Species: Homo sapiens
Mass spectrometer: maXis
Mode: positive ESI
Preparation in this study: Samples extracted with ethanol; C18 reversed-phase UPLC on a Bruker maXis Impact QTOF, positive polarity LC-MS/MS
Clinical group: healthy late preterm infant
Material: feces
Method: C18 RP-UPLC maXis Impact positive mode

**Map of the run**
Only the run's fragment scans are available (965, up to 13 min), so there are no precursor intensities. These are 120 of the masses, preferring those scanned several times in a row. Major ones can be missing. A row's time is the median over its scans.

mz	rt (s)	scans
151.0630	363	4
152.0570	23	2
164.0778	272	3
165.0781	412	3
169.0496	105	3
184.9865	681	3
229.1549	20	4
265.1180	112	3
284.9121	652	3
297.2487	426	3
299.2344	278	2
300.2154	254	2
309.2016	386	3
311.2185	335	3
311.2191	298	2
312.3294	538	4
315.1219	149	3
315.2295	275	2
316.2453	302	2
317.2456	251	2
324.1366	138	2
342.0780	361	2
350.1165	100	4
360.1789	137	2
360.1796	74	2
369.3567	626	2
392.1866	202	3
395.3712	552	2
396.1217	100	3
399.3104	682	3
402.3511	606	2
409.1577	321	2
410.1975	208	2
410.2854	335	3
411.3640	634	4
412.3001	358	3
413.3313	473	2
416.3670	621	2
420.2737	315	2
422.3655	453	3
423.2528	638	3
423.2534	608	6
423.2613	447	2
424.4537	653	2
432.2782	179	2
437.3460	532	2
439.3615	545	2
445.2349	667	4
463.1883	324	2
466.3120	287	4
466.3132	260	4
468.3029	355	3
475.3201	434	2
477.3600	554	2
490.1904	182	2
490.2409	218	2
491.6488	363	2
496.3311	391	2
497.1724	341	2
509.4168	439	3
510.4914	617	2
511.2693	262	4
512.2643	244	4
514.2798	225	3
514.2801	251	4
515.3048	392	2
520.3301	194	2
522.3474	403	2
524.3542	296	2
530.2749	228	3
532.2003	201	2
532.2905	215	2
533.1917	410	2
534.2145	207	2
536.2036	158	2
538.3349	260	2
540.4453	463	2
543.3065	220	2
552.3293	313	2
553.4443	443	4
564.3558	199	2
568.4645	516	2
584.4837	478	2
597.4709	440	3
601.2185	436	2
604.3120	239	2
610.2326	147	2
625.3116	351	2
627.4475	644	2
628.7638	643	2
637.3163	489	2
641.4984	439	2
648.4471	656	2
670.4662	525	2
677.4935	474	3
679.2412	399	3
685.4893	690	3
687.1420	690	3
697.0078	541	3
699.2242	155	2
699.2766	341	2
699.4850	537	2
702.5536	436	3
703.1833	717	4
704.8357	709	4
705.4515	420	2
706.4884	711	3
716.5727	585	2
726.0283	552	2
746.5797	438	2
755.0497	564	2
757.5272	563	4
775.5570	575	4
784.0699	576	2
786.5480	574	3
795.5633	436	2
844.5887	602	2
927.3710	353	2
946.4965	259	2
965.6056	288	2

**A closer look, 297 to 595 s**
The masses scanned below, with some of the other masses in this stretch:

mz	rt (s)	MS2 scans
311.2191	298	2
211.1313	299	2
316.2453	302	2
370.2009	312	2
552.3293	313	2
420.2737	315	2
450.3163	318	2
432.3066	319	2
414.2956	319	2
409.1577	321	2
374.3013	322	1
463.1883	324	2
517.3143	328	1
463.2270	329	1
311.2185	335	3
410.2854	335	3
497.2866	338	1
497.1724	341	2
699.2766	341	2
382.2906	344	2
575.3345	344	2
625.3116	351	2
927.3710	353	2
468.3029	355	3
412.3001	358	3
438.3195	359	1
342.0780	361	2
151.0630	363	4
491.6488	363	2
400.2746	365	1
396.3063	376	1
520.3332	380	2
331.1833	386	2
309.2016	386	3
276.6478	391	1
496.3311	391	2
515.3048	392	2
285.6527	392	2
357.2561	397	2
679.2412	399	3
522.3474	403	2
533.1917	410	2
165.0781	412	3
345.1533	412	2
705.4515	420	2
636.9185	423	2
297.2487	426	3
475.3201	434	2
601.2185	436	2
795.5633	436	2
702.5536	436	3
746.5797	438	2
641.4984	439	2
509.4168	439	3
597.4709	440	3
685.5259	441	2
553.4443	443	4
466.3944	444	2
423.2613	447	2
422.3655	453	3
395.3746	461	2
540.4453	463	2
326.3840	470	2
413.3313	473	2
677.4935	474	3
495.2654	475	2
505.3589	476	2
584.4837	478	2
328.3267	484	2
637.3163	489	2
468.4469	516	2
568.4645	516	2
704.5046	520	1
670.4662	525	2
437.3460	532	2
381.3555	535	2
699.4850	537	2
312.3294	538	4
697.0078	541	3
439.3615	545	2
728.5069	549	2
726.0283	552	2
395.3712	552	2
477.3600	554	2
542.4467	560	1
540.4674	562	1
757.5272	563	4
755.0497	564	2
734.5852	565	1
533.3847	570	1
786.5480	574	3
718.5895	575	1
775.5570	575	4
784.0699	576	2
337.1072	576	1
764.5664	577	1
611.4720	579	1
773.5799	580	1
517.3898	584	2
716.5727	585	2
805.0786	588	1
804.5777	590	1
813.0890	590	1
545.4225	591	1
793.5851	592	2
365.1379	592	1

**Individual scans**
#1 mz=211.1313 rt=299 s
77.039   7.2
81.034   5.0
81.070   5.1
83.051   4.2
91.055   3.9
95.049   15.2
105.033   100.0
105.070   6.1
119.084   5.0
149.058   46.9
Likely formula C12H18O3 ([M+H]+, ion C12H19O3+).
Fragment ions:
- m/z 77.039 C6H5+
- m/z 81.034 C5H5O+
- m/z 81.070 C6H9+
- m/z 95.049 C6H7O+
- m/z 105.033 C7H5O+
- m/z 105.070 C8H9+
- m/z 119.084 C9H11+ (C3H8O3 lost)
- m/z 149.058 C9H9O2+

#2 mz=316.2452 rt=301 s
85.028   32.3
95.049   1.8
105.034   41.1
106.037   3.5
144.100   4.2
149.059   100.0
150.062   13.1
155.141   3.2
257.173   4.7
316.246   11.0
Best ion formula, uncertain: C17H34NO4+.
Fragment ions:
- m/z 85.028 C4H5O2+
- m/z 105.034 C7H5O+
- m/z 144.100 C7H14NO2+
- m/z 149.059 C9H9O2+
- m/z 257.173 C14H25O4+ (C3H9N lost)
- m/z 316.246 C17H34NO4+ (precursor)

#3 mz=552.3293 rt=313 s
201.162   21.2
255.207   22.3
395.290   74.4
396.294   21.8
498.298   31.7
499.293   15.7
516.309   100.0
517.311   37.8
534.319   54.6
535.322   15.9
Best ion formula, uncertain: C30H50NO6S+. A better scan would help confirm this.
Fragment ions:
- m/z 201.162 C15H21+
- m/z 395.290 C27H39O2+
- m/z 498.298 C30H44NO3S+ (3 H2O lost)
- m/z 516.309 C30H46NO4S+ (2 H2O lost)
- m/z 534.319 C30H48NO5S+ (H2O lost)

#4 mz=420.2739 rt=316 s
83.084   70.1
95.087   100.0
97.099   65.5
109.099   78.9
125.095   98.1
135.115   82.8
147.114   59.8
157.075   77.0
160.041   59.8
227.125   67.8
Best ion formula, uncertain: C24H38NO5+.
Fragment ions:
- m/z 83.084 C6H11+
- m/z 95.087 C7H11+
- m/z 97.099 C7H13+
- m/z 109.099 C8H13+
- m/z 125.095 C8H13O+
- m/z 135.115 C10H15+
- m/z 227.125 C12H19O4+

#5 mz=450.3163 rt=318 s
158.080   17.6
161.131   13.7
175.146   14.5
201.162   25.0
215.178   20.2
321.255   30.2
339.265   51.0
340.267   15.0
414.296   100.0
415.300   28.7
[M+H]+ of C26H43NO5: glycodeoxycholic acid, CC(CCC(=O)NCC(=O)O)C1CCC2C3CCC4CC(O)CCC4(C)C3CC(O)C12C, or an isomer much like it.
Candidates for C26H43NO5 [M+H]+, with the chance of each:
- glycodeoxycholic acid, CC(CCC(=O)NCC(=O)O)C1CCC2C3CCC4CC(O)CCC4(C)C3CC(O)C12C 0.48
- Glycoursodeoxycholic acid, CC(CCC(=O)NCC(=O)O)C1CCC2C3C(O)CC4CC(O)CCC4(C)C3CCC12C 0.11
- Glycohyodeoxycholic acid, CC(CCC(=O)NCC(=O)O)C1CCC2C3CC(O)C4CC(O)CCC4(C)C3CCC12C 0.05
- not listed 0.36
Fragment ions:
- m/z 158.080 C7H12NO3+
- m/z 161.131 C12H17+
- m/z 201.162 C15H21+
- m/z 215.178 C16H23+
- m/z 321.255 C24H33+
- m/z 339.265 C24H35O+
- m/z 414.296 C26H40NO3+ (2 H2O lost)

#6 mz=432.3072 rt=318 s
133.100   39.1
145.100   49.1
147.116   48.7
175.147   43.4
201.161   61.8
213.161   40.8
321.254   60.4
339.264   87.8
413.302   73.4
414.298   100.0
Comes out with scan 5, and together they fit one molecule, C26H43NO5, as [M+H]+ there and [M+H-H2O]+ here. Going by this scan only: [M+H-H2O]+ of C26H43NO5; a weak lead is Glycoursodeoxycholic acid, CC(CCC(=O)NCC(=O)O)C1CCC2C3C(O)CC4CC(O)CCC4(C)C3CCC12C or something close to it. Likely class: Steroids and steroid derivatives.
Candidates, with the chance of each:
- Glycoursodeoxycholic acid, CC(CCC(=O)NCC(=O)O)C1CCC2C3C(O)CC4CC(O)CCC4(C)C3CCC12C as [M+H-H2O]+ 0.16
- CC(CCC(=O)NCC(=O)O)C1CCC2C3CC=C4CC(O)CCC4(C)C3CCC12C as [M+H]+ 0.14
- Glycohyodeoxycholic acid, CC(CCC(=O)NCC(=O)O)C1CCC2C3CC(O)C4CC(O)CCC4(C)C3CCC12C as [M+H-H2O]+ 0.05
- not listed 0.65
Fragment ions:
- m/z 133.100 C10H13+
- m/z 145.100 C11H13+
- m/z 147.116 C11H15+
- m/z 175.147 C13H19+
- m/z 321.254 C24H33+
- m/z 339.264 C24H35O+ (C2H7NO3 lost)
- m/z 414.298 C26H40NO3+ (H2O lost)

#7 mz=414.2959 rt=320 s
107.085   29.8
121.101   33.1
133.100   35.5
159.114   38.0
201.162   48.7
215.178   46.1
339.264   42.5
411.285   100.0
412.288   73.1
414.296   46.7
Comes out with scan 5, and the two masses fit one molecule, C26H43NO5, as [M+H]+ there and [M+H-2H2O]+ here. So this ion is probably C26H40NO3+.
Fragment ions:
- m/z 107.085 C8H11+
- m/z 121.101 C9H13+
- m/z 133.100 C10H13+
- m/z 201.162 C15H21+
- m/z 215.178 C16H23+
- m/z 339.264 C24H35O+ (C2H5NO2 lost)
- m/z 414.296 C26H40NO3+ (precursor)

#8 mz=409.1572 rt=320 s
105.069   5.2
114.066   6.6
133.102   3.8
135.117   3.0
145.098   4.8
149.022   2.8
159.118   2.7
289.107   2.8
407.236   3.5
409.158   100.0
Best ion formula, uncertain: C22H26NaO6+. A better scan would help confirm this.
Fragment ions:
- m/z 133.102 C10H13+
- m/z 135.117 C10H15+
- m/z 159.118 C12H15+
- m/z 409.158 C22H26NaO6+ (precursor)

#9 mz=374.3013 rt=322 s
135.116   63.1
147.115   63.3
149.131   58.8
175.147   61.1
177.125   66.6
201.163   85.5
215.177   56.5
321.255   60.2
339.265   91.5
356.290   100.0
Best ion formula, uncertain: C24H40NO2+.
Fragment ions:
- m/z 135.116 C10H15+
- m/z 147.115 C11H15+
- m/z 149.131 C11H17+
- m/z 175.147 C13H19+
- m/z 177.125 C12H17O+
- m/z 201.163 C15H21+
- m/z 215.177 C16H23+
- m/z 321.255 C24H33+ (2 H2O + NH3 lost)
- m/z 339.265 C24H35O+ (H2O + NH3 lost)
- m/z 356.290 C24H38NO+ (H2O lost)

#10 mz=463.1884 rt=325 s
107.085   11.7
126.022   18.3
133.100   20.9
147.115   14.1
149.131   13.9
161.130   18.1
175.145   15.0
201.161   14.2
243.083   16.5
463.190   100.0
Best ion formula, uncertain: C22H32NaO9+. A better scan would help confirm this.
Fragment ions:
- m/z 107.085 C8H11+
- m/z 463.190 C22H32NaO9+ (precursor)

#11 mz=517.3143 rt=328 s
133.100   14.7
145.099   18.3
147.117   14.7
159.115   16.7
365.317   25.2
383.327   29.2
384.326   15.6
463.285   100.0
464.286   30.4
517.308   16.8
Likely formula C27H48O7S ([M+H]+, ion C27H49O7S+).
Candidates for C27H48O7S [M+H]+, with the chance of each:
- CC(CCCC(C)C1CCC2C3C(O)CC4CC(O)CCC4(C)C3CC(O)C12C)COS(=O)(=O)O (in silico) 0.13
- not listed 0.87
Fragment ions:
- m/z 133.100 C10H13+
- m/z 145.099 C11H13+
- m/z 147.117 C11H15+
- m/z 159.115 C12H15+
- m/z 463.285 C27H43O4S+ (3 H2O lost)

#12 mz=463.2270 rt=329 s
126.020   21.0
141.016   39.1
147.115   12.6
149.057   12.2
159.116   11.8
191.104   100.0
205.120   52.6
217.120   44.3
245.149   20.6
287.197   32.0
Ion formula C25H35O8+; adduct and structure open.
Fragment ions:
- m/z 141.016 C6H5O4+
- m/z 147.115 C11H15+
- m/z 159.116 C12H15+
- m/z 205.120 C13H17O2+
- m/z 217.120 C14H17O2+
- m/z 287.197 C19H27O2+

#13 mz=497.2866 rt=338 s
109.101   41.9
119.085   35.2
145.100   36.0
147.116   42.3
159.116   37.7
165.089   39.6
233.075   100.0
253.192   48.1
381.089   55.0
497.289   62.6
No confident match or formula.

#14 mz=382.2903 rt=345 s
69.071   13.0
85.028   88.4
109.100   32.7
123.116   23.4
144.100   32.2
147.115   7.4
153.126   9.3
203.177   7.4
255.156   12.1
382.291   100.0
Ion formula C22H40NO4+; adduct and structure open.
Fragment ions:
- m/z 69.071 C5H9+
- m/z 85.028 C4H5O2+
- m/z 109.100 C8H13+
- m/z 123.116 C9H15+
- m/z 144.100 C7H14NO2+
- m/z 153.126 C10H17O+
- m/z 203.177 C15H23+
- m/z 255.156 C14H23O4+
- m/z 382.291 C22H40NO4+ (precursor)

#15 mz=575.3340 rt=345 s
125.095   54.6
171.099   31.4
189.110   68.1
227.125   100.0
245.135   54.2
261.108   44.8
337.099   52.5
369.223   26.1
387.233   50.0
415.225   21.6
Likely formula C29H50O11 ([M+H]+, ion C29H51O11+).
Fragment ions:
- m/z 125.095 C8H13O+
- m/z 171.099 C9H15O3+
- m/z 189.110 C9H17O4+
- m/z 227.125 C12H19O4+
- m/z 245.135 C19H17+
- m/z 369.223 C20H33O6+
- m/z 387.233 C20H35O7+

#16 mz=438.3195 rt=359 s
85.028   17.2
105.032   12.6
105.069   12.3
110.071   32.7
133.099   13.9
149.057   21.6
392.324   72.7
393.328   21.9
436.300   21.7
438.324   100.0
Best ion formula, uncertain: C25H44NO5+. This ion alone may not settle the call.

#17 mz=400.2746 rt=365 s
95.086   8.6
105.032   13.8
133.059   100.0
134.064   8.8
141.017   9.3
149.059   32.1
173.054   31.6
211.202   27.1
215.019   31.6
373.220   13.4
Fragments with one fitting formula: 173.054 C6H9N2O4+, 95.086 C7H11+.

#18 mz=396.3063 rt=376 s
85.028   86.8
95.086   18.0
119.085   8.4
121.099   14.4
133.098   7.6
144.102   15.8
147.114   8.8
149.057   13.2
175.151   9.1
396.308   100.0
Ion formula C23H42NO4+; adduct and structure open.
Fragment ions:
- m/z 85.028 C4H5O2+
- m/z 95.086 C7H11+
- m/z 119.085 C9H11+
- m/z 121.099 C9H13+
- m/z 144.102 C7H14NO2+
- m/z 396.308 C23H42NO4+ (precursor)

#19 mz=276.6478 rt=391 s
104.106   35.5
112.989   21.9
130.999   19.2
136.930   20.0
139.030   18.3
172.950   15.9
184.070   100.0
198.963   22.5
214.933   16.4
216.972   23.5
Unassigned.

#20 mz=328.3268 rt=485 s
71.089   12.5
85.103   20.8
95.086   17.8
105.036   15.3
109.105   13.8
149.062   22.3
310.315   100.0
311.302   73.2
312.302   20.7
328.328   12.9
Neutral losses: NH3 to 311.302, H2O to 310.315. Fragments with one fitting formula: 95.086 C7H11+.

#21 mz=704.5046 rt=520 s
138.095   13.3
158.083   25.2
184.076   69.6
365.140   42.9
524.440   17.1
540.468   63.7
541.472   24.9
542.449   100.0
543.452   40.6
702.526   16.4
Neutral losses: C6H10O5 to 542.449, C6H12O6 to 524.440.

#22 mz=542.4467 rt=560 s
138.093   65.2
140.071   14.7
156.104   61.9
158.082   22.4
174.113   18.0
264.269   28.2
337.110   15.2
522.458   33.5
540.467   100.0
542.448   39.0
Not annotated.

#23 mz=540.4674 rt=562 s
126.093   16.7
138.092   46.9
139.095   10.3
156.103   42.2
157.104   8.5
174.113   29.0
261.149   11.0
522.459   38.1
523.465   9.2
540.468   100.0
Neutral losses: H2O to 522.459. Fragments with one fitting formula: 156.103 C8H14NO2+.

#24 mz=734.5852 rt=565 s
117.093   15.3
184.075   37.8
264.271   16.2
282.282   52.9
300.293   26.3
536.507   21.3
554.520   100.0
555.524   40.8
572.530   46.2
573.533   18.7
Neutral losses: C6H10O5 to 572.530, C6H12O6 to 554.520.

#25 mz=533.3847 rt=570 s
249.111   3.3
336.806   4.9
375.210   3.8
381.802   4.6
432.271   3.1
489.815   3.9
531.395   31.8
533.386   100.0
Best ion formula, uncertain: C30H54NaO6+. This ion alone may not settle the call.

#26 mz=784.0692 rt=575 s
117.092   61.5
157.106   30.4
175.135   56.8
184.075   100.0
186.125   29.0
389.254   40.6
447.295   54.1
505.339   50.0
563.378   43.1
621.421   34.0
No annotation.

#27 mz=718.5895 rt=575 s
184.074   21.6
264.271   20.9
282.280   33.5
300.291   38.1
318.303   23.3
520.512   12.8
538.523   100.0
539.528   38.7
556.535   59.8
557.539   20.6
Likely formula C40H79NO9 ([M+H]+, ion C40H80NO9+). Likely class: Fatty Acyls.
Fragment ions:
- m/z 264.271 C18H34N+
- m/z 282.280 C18H36NO+
- m/z 300.291 C18H38NO2+
- m/z 318.303 C18H40NO3+
- m/z 520.512 C34H66NO2+
- m/z 538.523 C34H68NO3+
- m/z 556.535 C34H70NO4+

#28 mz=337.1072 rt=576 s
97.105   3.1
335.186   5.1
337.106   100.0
Best ion formula, uncertain: C18H18NaO5+. A better scan would help confirm this.

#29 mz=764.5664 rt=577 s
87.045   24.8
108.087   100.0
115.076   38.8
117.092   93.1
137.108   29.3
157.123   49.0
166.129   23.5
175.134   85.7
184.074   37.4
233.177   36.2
Fragments with one fitting formula: 137.108 C8H13N2+, 87.045 C4H7O2+.

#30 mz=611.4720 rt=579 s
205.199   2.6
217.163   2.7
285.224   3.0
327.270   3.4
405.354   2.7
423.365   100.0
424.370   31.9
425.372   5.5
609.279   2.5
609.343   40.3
Likely formula C39H62O5 ([M+H]+, ion C39H63O5+). Likely class: Prenol lipids.
Fragment ions:
- m/z 423.365 C30H47O+

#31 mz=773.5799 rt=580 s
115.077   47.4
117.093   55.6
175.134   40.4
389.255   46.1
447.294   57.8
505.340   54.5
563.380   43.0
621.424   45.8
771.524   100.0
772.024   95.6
Unassigned.

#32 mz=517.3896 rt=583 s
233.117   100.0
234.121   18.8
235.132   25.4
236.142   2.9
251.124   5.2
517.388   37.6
Likely formula C30H54O5 ([M+Na]+, ion C30H54NaO5+). A better scan would help confirm this.
Fragment ions:
- m/z 251.124 C12H20NaO4+
- m/z 517.388 C30H54NaO5+ (precursor)

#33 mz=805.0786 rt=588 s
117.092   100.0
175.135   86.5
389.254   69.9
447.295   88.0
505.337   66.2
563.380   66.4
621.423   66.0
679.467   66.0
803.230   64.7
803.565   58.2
Fragments with one fitting formula: 117.092 C6H13O2+.

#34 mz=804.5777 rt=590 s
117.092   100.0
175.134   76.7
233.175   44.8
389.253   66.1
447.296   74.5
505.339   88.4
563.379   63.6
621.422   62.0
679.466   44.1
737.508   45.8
Fragments with one fitting formula: 117.092 C6H13O2+.

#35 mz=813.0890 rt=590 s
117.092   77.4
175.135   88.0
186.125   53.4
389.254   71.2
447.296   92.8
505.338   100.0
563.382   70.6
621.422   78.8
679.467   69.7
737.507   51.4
No annotation.

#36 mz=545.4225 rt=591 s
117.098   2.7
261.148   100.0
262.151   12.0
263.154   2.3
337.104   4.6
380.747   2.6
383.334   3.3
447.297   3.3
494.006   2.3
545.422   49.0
Likely formula C32H58O5 ([M+Na]+, ion C32H58NaO5+).
Candidates for C32H58O5 [M+Na]+, with the chance of each:
- CCCCCCCCCCCCCCCCCC(=O)OC1CCC(C)C23OC(C)C(CC(O)C12C)C3O (in silico) 0.04
- CCCCCCCCCCCCCCCCCC(=O)OC1CCC(O)C2CC(=O)OC(C)CCCCC12 (in silico) 0.03
- CCCCCCCCCCCCCCCCCOC1OC2OC3(C)CCC4C(C)CCC(C1C)C24OO3 (in silico) 0.03
- not listed 0.90

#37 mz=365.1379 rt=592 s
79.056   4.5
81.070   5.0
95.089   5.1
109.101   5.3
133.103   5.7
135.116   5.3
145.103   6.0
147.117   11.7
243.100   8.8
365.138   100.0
Best ion formula, uncertain: C20H22NaO5+. A better scan would help confirm this.
Fragment ions:
- m/z 81.070 C6H9+
- m/z 109.101 C8H13+
- m/z 135.116 C10H15+
- m/z 145.103 C11H13+
- m/z 147.117 C11H15+
- m/z 365.138 C20H22NaO5+ (precursor)

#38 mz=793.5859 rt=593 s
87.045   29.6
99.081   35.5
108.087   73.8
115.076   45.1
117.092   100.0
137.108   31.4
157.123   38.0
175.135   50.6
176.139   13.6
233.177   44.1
Fragments with one fitting formula: 137.108 C8H13N2+, 117.092 C6H13O2+, 87.045 C4H7O2+.

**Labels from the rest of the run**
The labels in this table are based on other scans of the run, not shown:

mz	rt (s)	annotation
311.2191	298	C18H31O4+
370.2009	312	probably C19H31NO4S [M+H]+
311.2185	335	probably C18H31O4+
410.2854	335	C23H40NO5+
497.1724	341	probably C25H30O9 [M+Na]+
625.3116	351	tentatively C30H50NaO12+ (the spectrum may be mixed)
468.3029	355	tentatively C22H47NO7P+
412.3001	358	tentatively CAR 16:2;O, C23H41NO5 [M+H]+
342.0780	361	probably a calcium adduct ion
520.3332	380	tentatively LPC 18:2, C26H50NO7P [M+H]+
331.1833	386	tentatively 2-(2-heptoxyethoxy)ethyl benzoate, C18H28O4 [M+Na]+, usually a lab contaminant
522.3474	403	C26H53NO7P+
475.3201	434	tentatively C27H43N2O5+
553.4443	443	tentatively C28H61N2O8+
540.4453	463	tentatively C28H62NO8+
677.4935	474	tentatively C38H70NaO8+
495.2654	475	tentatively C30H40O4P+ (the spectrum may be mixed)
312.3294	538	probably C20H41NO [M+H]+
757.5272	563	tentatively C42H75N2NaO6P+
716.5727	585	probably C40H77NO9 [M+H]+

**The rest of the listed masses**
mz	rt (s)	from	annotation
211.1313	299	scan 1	probably C12H18O3 [M+H]+
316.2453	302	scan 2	tentatively C17H34NO4+
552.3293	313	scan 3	tentatively C30H50NO6S+
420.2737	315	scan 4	tentatively C24H38NO5+
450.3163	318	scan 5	glycodeoxycholic acid or an isomer, C26H43NO5 [M+H]+
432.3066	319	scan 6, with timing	tentatively Glycoursodeoxycholic acid or an isomer, C26H43NO5 [M+H-H2O]+, though it may just be [M+H-H2O]+ of the molecule that gives 450.3163 (glycodeoxycholic acid or an isomer)
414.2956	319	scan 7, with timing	probably [M+H-2H2O]+ of the molecule that gives 450.3163 (glycodeoxycholic acid or an isomer)
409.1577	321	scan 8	tentatively C22H26NaO6+
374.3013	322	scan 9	tentatively C24H40NO2+
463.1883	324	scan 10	tentatively C22H32NaO9+
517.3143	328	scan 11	probably C27H48O7S [M+H]+
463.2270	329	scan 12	C25H35O8+
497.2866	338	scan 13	unlabelled
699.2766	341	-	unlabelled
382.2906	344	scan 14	C22H40NO4+
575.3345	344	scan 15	probably C29H50O11 [M+H]+
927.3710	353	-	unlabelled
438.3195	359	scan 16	tentatively C25H44NO5+
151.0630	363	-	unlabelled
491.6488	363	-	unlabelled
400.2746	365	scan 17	unlabelled
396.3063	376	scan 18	C23H42NO4+
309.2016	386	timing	probably [M+H]+ of the molecule that gives 331.1833 (tentatively 2-(2-heptoxyethoxy)ethyl benzoate), usually a lab contaminant
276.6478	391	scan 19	unlabelled
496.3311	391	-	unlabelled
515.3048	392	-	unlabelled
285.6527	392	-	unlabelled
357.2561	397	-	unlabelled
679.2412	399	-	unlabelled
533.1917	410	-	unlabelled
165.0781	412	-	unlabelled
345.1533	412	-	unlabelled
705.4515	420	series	likely an ethoxylated polymer, in a series with steps of C2H4O
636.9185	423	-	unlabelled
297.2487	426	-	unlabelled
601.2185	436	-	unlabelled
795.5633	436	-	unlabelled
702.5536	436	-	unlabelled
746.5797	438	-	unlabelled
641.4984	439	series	likely an ethoxylated polymer, in a series with steps of C2H4O
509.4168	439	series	likely an ethoxylated polymer, in a series with steps of C2H4O
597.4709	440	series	likely an ethoxylated polymer, in a series with steps of C2H4O
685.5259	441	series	likely an ethoxylated polymer, in a series with steps of C2H4O
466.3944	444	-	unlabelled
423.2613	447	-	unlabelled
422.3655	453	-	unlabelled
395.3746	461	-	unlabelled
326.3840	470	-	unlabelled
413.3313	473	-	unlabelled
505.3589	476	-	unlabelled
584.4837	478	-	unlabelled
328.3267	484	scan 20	unlabelled
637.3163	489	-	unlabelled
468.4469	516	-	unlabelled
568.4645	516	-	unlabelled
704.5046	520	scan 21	unlabelled
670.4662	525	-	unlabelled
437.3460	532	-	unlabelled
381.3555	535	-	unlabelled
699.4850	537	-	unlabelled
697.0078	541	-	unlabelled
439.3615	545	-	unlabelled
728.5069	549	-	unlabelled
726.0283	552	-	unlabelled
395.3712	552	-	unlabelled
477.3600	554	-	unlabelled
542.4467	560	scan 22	unlabelled
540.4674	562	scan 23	unlabelled
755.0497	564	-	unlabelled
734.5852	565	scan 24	unlabelled
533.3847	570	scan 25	tentatively C30H54NaO6+
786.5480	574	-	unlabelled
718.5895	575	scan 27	probably C40H79NO9 [M+H]+
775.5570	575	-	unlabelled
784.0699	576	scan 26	unlabelled
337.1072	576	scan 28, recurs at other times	tentatively C18H18NaO5+ (perhaps background, or a peak's tail)
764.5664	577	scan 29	unlabelled
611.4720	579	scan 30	probably C39H62O5 [M+H]+
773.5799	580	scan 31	unlabelled
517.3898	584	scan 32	probably C30H54O5 [M+Na]+
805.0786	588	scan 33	unlabelled
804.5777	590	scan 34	unlabelled
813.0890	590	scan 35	unlabelled
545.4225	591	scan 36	probably C32H58O5 [M+Na]+
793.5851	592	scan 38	unlabelled
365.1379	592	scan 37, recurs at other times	tentatively C20H22NaO5+ (perhaps background, or a peak's tail)

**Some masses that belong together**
- At 318 s, 2 masses probably come from one molecule, glycodeoxycholic acid or an isomer (C26H43NO5): 450.3163 [M+H]+ and 414.2956 [M+H-2H2O]+.
- At 386 s, 2 masses probably come from one molecule, tentatively 2-(2-heptoxyethoxy)ethyl benzoate (C18H28O4), usually a lab contaminant: 331.1833 [M+Na]+ and 309.2016 [M+H]+.